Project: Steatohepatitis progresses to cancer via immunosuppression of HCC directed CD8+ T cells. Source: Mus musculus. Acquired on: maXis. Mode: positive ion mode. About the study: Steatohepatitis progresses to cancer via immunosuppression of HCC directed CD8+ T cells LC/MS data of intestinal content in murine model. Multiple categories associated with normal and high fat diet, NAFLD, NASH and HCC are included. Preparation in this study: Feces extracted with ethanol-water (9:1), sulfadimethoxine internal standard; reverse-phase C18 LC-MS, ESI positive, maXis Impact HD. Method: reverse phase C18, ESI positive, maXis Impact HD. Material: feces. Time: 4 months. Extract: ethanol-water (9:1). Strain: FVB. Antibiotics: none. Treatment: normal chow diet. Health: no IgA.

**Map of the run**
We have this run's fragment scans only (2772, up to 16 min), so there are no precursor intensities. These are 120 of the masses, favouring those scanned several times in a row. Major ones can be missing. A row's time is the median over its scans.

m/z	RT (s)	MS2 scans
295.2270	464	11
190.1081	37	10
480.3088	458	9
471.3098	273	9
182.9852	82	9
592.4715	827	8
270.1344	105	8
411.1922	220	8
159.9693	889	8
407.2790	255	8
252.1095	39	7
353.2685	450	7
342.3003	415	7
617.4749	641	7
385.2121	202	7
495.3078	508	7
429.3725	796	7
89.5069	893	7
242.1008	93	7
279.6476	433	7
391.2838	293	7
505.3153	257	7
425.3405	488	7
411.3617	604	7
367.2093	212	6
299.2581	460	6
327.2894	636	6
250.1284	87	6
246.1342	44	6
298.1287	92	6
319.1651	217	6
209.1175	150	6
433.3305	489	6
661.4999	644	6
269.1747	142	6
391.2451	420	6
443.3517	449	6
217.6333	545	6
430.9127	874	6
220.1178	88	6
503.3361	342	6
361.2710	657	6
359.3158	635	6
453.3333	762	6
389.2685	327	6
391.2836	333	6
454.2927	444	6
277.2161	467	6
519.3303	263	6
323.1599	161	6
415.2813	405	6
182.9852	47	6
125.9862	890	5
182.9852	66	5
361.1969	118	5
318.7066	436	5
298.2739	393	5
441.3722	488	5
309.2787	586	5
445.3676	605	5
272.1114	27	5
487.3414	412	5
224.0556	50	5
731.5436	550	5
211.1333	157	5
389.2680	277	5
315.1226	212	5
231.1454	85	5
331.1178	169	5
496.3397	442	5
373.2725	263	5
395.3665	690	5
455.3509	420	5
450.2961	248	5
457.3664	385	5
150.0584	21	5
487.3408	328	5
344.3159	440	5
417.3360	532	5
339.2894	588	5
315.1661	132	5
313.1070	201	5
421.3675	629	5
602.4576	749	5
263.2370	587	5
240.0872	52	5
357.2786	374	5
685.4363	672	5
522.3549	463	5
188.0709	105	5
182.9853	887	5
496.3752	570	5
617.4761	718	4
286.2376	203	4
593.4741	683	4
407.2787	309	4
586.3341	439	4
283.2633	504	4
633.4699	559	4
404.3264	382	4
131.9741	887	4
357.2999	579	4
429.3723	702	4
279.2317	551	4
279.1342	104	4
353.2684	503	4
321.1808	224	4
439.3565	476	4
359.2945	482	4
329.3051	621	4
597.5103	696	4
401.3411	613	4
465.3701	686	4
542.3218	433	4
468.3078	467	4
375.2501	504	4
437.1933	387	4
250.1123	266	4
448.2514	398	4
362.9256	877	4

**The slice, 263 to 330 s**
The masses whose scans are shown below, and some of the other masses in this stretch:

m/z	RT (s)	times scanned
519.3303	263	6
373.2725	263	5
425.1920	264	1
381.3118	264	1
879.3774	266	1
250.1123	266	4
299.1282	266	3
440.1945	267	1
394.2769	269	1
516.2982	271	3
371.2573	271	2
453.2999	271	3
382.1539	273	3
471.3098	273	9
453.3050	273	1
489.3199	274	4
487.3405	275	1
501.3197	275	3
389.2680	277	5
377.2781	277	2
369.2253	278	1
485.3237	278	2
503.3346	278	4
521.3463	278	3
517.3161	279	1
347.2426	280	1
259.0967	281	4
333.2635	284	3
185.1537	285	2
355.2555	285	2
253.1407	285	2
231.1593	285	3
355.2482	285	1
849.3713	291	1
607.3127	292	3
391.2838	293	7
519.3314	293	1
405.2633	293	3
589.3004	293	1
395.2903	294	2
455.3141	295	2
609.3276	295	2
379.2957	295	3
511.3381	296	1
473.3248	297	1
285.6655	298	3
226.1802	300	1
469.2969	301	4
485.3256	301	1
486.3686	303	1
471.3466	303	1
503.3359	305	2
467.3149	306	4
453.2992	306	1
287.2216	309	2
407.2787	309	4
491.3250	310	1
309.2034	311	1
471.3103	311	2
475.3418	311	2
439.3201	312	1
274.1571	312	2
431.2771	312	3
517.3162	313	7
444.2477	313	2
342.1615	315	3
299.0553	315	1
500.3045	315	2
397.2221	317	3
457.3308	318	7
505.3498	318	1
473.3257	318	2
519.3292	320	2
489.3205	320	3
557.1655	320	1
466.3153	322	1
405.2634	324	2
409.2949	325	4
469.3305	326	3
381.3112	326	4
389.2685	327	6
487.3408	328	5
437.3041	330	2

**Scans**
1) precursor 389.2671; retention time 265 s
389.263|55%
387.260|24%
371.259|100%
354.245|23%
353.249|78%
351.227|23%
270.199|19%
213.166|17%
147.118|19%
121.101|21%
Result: Ranked ion formulas (unconfirmed): C24H37O4+ 0.78. If C24H37O4+: assigned product ions: 371.259 C24H35O3+, 353.249 C24H33O2+, 121.101 C9H13+.

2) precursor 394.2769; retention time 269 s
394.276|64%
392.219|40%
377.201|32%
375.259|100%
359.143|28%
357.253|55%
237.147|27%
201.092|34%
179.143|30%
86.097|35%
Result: Small ions: 86.097 C5H12N+. Often a marker: 86.097 (leucine or isoleucine immonium); isomers are possible.

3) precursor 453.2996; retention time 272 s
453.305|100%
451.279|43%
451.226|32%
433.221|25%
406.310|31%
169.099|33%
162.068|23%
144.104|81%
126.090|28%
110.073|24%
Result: Ion formula probably C29H41O4+. This scan alone may not settle the call.

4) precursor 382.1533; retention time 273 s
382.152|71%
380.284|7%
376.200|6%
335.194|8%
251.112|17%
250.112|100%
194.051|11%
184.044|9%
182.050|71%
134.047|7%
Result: [M+H]+ of C16H23N5O4S, probably CSc1nc(NCC=C(C)C)c2ncn(C3OC(CO)C(O)C3O)c2n1. Likely class: Purine nucleosides.
Ranked candidates for C16H23N5O4S [M+H]+:
- CSc1nc(NCC=C(C)C)c2ncn(C3OC(CO)C(O)C3O)c2n1 (0.73)
- something else (0.27)
Annotated peaks:
- m/z 382.152 C16H24N5O4S+ precursor
- m/z 250.112 C11H16N5S+ (*n1cnc2c(NCC=C(C)C)nc(SC)nc21)
- m/z 194.051 C9H10N2OS+•
- m/z 182.050 C6H8N5S+
- m/z 134.047 C5H4N5+

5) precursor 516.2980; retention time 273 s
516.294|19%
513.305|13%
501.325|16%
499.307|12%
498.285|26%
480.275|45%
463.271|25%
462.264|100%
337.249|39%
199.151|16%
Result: Ion C26H46NO7S+, likely [M+H]+ of C26H45NO7S; structure open. Likely class: Steroids and steroid derivatives.
Ranked candidates for C26H45NO7S [M+H]+:
- taurohyocholic acid, CC(CCC(=O)NCCS(=O)(=O)O)C1CCC2C3C(O)C(O)C4CC(O)CCC4(C)C3CCC12C (0.20)
- CC(CCC(=O)NCCS(=O)(=O)O)C1CCC2C3(O)CCC4CC(O)CCC4(C)C3CC(O)C12C (0.06)
- something else (0.74)
Annotated peaks:
- m/z 516.294 C26H46NO7S+ precursor
- m/z 498.285 C26H44NO6S+ (loss of H2O)
- m/z 480.275 C26H42NO5S+ (loss of 2 H2O)
- m/z 463.271 C23H43O7S+ (loss of C3H3N)
- m/z 199.151 C12H23S+

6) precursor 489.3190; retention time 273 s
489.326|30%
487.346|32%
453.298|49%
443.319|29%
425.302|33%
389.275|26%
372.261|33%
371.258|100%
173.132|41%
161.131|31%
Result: Ion formula probably C29H45O6+. This scan alone may not settle the call.

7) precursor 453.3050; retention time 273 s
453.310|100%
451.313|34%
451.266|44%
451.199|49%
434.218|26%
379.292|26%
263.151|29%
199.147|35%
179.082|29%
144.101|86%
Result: No annotation.

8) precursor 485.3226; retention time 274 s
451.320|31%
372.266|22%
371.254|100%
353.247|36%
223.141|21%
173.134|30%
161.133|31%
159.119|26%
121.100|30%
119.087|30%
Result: Ion formula probably C28H46NaO5+.

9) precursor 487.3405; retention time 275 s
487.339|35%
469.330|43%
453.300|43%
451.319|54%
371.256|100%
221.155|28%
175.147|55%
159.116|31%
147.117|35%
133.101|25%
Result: Ion formula probably C30H47O5+.
Annotated peaks:
- m/z 487.339 C30H47O5+ precursor
- m/z 469.330 C30H45O4+ (loss of H2O)
- m/z 453.300 C29H41O4+
- m/z 451.319 C30H43O3+ (loss of 2 H2O)
- m/z 371.256 C24H35O3+
- m/z 175.147 C13H19+
- m/z 159.116 C12H15+
- m/z 147.117 C11H15+
- m/z 133.101 C10H13+

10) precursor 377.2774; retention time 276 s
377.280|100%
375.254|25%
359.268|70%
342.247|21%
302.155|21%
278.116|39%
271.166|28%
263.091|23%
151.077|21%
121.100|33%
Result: Small ions: 121.100 C9H13+.

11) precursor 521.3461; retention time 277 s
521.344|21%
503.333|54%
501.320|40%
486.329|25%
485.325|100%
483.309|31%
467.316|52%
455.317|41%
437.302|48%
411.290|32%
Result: [M+H]+ of C30H48O7; a weak lead is Platicodigenin, CC1(C)CCC2(C(=O)O)C(O)CC3(C)C(=CCC4C5(C)CC(O)C(O)C(CO)(CO)C5CCC43C)C2C1 or something close to it.
Ranked candidates for C30H48O7 [M+H]+:
- Platicodigenin, CC1(C)CCC2(C(=O)O)C(O)CC3(C)C(=CCC4C5(C)CC(O)C(O)C(CO)(CO)C5CCC43C)C2C1 (0.20)
- something else (0.80)
Annotated peaks:
- m/z 521.344 C30H49O7+ precursor
- m/z 485.325 C30H45O5+ (loss of 2 H2O)
- m/z 467.316 C30H43O4+ (loss of 3 H2O)
- m/z 455.317 C29H43O4+
- m/z 437.302 C29H41O3+
- m/z 411.290 C27H39O3+

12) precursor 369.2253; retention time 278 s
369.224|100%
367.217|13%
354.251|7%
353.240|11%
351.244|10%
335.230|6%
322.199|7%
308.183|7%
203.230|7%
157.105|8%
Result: Ion formula probably C18H34NaO6+. This ion alone may not settle the call.

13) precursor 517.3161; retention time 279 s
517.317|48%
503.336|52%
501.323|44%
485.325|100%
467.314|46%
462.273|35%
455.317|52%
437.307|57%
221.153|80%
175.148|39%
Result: Composition C30H45O7+; not identified further.

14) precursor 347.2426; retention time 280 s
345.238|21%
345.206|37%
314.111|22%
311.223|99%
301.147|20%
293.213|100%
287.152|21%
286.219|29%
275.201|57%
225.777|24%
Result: Ion formula probably C18H35O6+. Much of the strong signal is not assigned to this ion.

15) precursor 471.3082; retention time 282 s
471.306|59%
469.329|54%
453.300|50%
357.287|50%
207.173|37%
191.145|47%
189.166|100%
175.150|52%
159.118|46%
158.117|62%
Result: Not annotated.

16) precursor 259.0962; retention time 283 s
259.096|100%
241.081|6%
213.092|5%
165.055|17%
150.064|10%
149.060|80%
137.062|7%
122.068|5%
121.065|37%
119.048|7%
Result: Best structure, with high confidence: O-Desmethylangolensin, CC(C(=O)c1ccc(O)cc1O)c1ccc(O)cc1 (C15H14O4, [M+H]+). Likely class: Stilbenes.
Ranked candidates for C15H14O4 [M+H]+:
- O-Desmethylangolensin, CC(C(=O)c1ccc(O)cc1O)c1ccc(O)cc1 (0.95)
- something else (0.05)
Annotated peaks:
- m/z 259.096 C15H15O4+ precursor
- m/z 213.092 C14H13O2+ (loss of CH2O2)
- m/z 165.055 C9H9O3+ (*C(C)C(=O)c1ccc(O)cc1O)
- m/z 149.060 C9H9O2+ (*C(=O)C(C)c1ccc(O)cc1)
- m/z 121.065 C8H9O+ (*C(C)c1ccc(O)cc1)
- m/z 119.048 C8H7O+

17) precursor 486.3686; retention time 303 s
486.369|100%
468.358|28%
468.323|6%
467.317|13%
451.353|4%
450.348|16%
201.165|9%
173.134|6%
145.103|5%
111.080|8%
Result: Ion formula probably C29H48N3O3+.
Annotated peaks:
- m/z 486.369 C29H48N3O3+ precursor
- m/z 468.358 C29H46N3O2+ (loss of H2O)
- m/z 450.348 C29H44N3O+ (loss of 2 H2O)
- m/z 111.080 C7H11O+

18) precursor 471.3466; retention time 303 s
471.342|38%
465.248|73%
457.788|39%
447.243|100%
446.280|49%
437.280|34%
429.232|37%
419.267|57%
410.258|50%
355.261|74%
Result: Ion formula probably C30H47O4+. Much of the strong signal is not assigned to this ion.

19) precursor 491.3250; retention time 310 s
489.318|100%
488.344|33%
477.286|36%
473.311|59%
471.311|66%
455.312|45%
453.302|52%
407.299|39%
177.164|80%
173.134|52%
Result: No annotation.

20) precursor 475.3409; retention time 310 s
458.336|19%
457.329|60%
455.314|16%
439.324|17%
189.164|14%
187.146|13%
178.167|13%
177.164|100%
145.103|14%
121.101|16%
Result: Ion C29H47O5+, likely [M+H]+ of C29H46O5; structure open.
Annotated peaks:
- m/z 458.336 C29H46O4+•
- m/z 457.329 C29H45O4+ (loss of H2O)
- m/z 189.164 C14H21+
- m/z 177.164 C13H21+
- m/z 121.101 C9H13+

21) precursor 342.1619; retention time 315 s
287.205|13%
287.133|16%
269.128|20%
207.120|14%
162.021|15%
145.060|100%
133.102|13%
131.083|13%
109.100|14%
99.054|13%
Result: Small ions: 145.060 C5H9N2O3+, 109.100 C8H13+.

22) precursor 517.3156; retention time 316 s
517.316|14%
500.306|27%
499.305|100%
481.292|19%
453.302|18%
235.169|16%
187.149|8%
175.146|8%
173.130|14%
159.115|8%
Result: Ion C30H45O7+, likely [M+H]+ of C30H44O7; structure open.
Annotated peaks:
- m/z 517.316 C30H45O7+ precursor
- m/z 499.305 C30H43O6+ (loss of H2O)
- m/z 481.292 C30H41O5+ (loss of 2 H2O)
- m/z 453.302 C29H41O4+ (loss of CH2O2 + H2O)
- m/z 235.169 C15H23O2+
- m/z 187.149 C14H19+

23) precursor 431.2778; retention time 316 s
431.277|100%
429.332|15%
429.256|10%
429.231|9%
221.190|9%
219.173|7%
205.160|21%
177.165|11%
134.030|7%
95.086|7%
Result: Composition C24H40NaO5+; not identified further. This scan alone may not settle the call.

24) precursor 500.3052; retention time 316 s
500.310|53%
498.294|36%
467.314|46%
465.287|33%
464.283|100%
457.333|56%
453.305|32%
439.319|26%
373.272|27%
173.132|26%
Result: Precursor loses 2 H2O to 464.283. Small ions: 173.132 C13H17+.

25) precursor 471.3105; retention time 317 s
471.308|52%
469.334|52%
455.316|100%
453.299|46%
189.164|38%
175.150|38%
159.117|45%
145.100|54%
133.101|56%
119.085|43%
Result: Composition C29H43O5+; not identified further.

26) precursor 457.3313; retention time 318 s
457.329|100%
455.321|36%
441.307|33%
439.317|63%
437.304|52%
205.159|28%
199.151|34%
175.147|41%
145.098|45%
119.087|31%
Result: Composition C29H45O4+; not identified further.

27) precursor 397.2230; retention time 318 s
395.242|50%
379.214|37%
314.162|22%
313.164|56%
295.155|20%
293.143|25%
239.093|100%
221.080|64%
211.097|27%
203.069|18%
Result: Ion formula probably C21H33O7+. This scan alone may not settle the call.

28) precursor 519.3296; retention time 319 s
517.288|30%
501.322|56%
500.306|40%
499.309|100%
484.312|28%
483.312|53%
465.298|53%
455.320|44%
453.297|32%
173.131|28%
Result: Composition C30H47O7+; not identified further. This scan alone may not settle the call.

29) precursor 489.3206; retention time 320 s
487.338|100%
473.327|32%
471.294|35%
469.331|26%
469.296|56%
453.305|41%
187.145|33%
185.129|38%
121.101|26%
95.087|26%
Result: Ion formula probably C29H45O6+. Much of the strong signal is not assigned to this ion.

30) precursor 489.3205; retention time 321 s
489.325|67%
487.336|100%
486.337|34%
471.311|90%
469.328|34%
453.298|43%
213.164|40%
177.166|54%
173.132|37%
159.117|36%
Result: Precursor loses H2O to 471.311, 2 H2O to 453.298. Small ions: 173.132 C13H17+, 159.117 C12H15+.

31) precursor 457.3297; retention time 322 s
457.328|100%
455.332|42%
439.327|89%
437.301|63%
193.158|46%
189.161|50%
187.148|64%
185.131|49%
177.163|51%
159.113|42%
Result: Composition C29H45O4+; not identified further. This scan alone may not settle the call.

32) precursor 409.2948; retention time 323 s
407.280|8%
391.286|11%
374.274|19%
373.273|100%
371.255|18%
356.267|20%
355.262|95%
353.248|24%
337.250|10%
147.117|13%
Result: Likely Muricholic acid, CC(CCC(=O)O)C1CCC2C3C(O)C(O)C4CC(O)CCC4(C)C3CCC12C or a close isomer (C24H40O5, [M+H]+). Likely class: Steroids and steroid derivatives.
Ranked candidates for C24H40O5 [M+H]+:
- Muricholic acid, CC(CCC(=O)O)C1CCC2C3C(O)C(O)C4CC(O)CCC4(C)C3CCC12C (0.18)
- 3alpha,11beta,12beta-Trihydroxy-5beta-cholan-24-oic Acid, CC(CCC(=O)O)C1CCC2C3CCC4CC(O)CCC4(C)C3C(O)C(O)C12C (0.04)
- 3beta,5alpha,6beta-Trihydroxycholan-24-oic Acid, CC(CCC(=O)O)C1CCC2C3CC(O)C4(O)CC(O)CCC4(C)C3CCC12C (0.03)
- something else (0.75)
Annotated peaks:
- m/z 391.286 C24H39O4+ (loss of H2O)
- m/z 373.273 C24H37O3+ (loss of 2 H2O)
- m/z 355.262 C24H35O2+ (loss of 3 H2O)
- m/z 147.117 C11H15+

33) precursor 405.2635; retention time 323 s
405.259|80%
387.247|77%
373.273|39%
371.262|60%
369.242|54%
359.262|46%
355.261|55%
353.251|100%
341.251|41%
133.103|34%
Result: Precursor loses 2 H2O to 369.242.

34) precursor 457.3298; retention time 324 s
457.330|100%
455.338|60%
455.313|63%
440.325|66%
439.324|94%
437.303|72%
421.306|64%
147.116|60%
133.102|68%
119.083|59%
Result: Ion formula probably C29H45O4+.

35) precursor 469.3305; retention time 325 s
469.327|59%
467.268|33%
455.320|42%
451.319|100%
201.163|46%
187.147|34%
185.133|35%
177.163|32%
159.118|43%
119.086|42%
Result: Composition C30H45O4+; not identified further.

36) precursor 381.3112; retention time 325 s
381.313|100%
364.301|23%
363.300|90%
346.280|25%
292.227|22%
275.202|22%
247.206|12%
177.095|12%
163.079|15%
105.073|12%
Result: Ion formula probably C22H41N2O3+.

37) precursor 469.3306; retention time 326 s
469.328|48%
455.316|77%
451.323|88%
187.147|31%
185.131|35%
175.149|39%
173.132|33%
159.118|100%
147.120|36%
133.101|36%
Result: Ion formula probably C30H45O4+.

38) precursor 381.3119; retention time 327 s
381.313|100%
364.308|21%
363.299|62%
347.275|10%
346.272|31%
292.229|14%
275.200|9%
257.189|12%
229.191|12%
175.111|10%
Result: Ion formula probably C22H41N2O3+.
Annotated peaks:
- m/z 381.313 C22H41N2O3+ precursor
- m/z 364.308 C22H40N2O2+•
- m/z 363.299 C22H39N2O2+ (loss of H2O)
- m/z 346.272 C22H36NO2+ (loss of H2O + NH3)
- m/z 229.191 C12H25N2O2+
- m/z 175.111 C12H15O+

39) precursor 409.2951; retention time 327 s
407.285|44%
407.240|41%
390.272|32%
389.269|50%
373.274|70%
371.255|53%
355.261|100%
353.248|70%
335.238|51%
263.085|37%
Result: Composition C24H41O5+; not identified further. This scan alone may not settle the call.

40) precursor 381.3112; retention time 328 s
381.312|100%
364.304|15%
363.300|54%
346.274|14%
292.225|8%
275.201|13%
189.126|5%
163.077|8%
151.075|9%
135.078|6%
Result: Ion formula probably C22H41N2O3+.
Annotated peaks:
- m/z 381.312 C22H41N2O3+ precursor
- m/z 363.300 C22H39N2O2+ (loss of H2O)
- m/z 346.274 C22H36NO2+ (loss of H2O + NH3)
- m/z 292.225 C18H30NO2+ (loss of C4H11NO)
- m/z 189.126 C13H17O+
- m/z 151.075 C9H11O2+

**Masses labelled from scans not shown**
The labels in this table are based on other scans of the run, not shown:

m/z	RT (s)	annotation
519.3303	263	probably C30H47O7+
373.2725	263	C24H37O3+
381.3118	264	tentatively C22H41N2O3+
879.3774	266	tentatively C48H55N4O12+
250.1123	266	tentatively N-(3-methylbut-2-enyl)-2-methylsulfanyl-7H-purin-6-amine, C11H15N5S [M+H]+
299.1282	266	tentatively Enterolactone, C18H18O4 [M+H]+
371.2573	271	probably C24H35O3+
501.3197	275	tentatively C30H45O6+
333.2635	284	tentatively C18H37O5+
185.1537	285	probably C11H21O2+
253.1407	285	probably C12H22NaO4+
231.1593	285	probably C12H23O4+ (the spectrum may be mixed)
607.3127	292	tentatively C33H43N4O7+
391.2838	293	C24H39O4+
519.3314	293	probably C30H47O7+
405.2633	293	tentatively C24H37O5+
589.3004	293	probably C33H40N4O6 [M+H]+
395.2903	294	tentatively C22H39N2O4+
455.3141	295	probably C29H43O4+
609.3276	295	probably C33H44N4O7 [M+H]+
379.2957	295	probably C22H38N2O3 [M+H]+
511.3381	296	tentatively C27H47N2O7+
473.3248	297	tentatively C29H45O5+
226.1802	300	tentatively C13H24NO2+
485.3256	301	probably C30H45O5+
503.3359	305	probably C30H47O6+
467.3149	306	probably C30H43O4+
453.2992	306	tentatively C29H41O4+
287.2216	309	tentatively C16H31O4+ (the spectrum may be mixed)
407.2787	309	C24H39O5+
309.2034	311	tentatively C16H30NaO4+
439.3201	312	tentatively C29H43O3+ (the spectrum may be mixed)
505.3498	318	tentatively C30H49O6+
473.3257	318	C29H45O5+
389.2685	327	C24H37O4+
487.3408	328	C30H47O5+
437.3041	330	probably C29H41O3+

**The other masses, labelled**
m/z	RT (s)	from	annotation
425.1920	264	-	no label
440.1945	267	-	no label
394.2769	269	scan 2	no label
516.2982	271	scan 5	probably C26H45NO7S [M+H]+
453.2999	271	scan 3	tentatively C29H41O4+
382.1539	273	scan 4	likely CSc1nc(NCC=C(C)C)c2ncn(C3OC(CO)C(O)C3O)c2n1, C16H23N5O4S [M+H]+
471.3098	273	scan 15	no label
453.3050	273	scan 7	no label
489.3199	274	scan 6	tentatively C29H45O6+
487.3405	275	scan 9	tentatively C30H47O5+
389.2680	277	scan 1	no label
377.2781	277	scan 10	no label
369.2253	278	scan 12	tentatively C18H34NaO6+
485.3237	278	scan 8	tentatively C28H46NaO5+
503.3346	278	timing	probably [M+H-H2O]+ of the molecule that gives 521.3463 (tentatively Platicodigenin or an isomer)
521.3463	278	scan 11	tentatively Platicodigenin or an isomer, C30H48O7 [M+H]+
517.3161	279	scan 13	probably C30H45O7+
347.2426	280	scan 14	tentatively C18H35O6+ (the spectrum may be mixed)
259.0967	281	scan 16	O-Desmethylangolensin, C15H14O4 [M+H]+
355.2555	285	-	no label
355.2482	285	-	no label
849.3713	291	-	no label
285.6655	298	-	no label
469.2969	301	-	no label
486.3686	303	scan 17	tentatively C29H48N3O3+
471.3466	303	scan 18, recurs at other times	tentatively C30H47O4+ (the spectrum may be mixed) (perhaps background, or a peak's tail)
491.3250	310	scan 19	no label
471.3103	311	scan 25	probably C29H43O5+
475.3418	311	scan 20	probably C29H46O5 [M+H]+
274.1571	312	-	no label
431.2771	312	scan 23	probably C24H40NaO5+
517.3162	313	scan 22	probably C30H44O7 [M+H]+
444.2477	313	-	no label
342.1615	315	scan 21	no label
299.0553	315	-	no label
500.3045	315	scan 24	no label
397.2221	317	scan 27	tentatively C21H33O7+
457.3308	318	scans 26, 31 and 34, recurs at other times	probably C29H45O4+ (perhaps background, or a peak's tail)
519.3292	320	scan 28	probably C30H47O7+
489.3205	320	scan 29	tentatively C29H45O6+ (the spectrum may be mixed)
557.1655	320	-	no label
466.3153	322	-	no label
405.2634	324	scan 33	no label
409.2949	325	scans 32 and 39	likely Muricholic acid or an isomer, C24H40O5 [M+H]+
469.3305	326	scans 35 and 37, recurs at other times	probably C30H45O4+ (perhaps background, or a peak's tail)
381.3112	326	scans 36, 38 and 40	tentatively C22H41N2O3+

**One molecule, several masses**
- At 278 s, 2 masses probably come from one molecule, tentatively Platicodigenin or an isomer (C30H48O7): 521.3463 [M+H]+ and 503.3346 [M+H-H2O]+.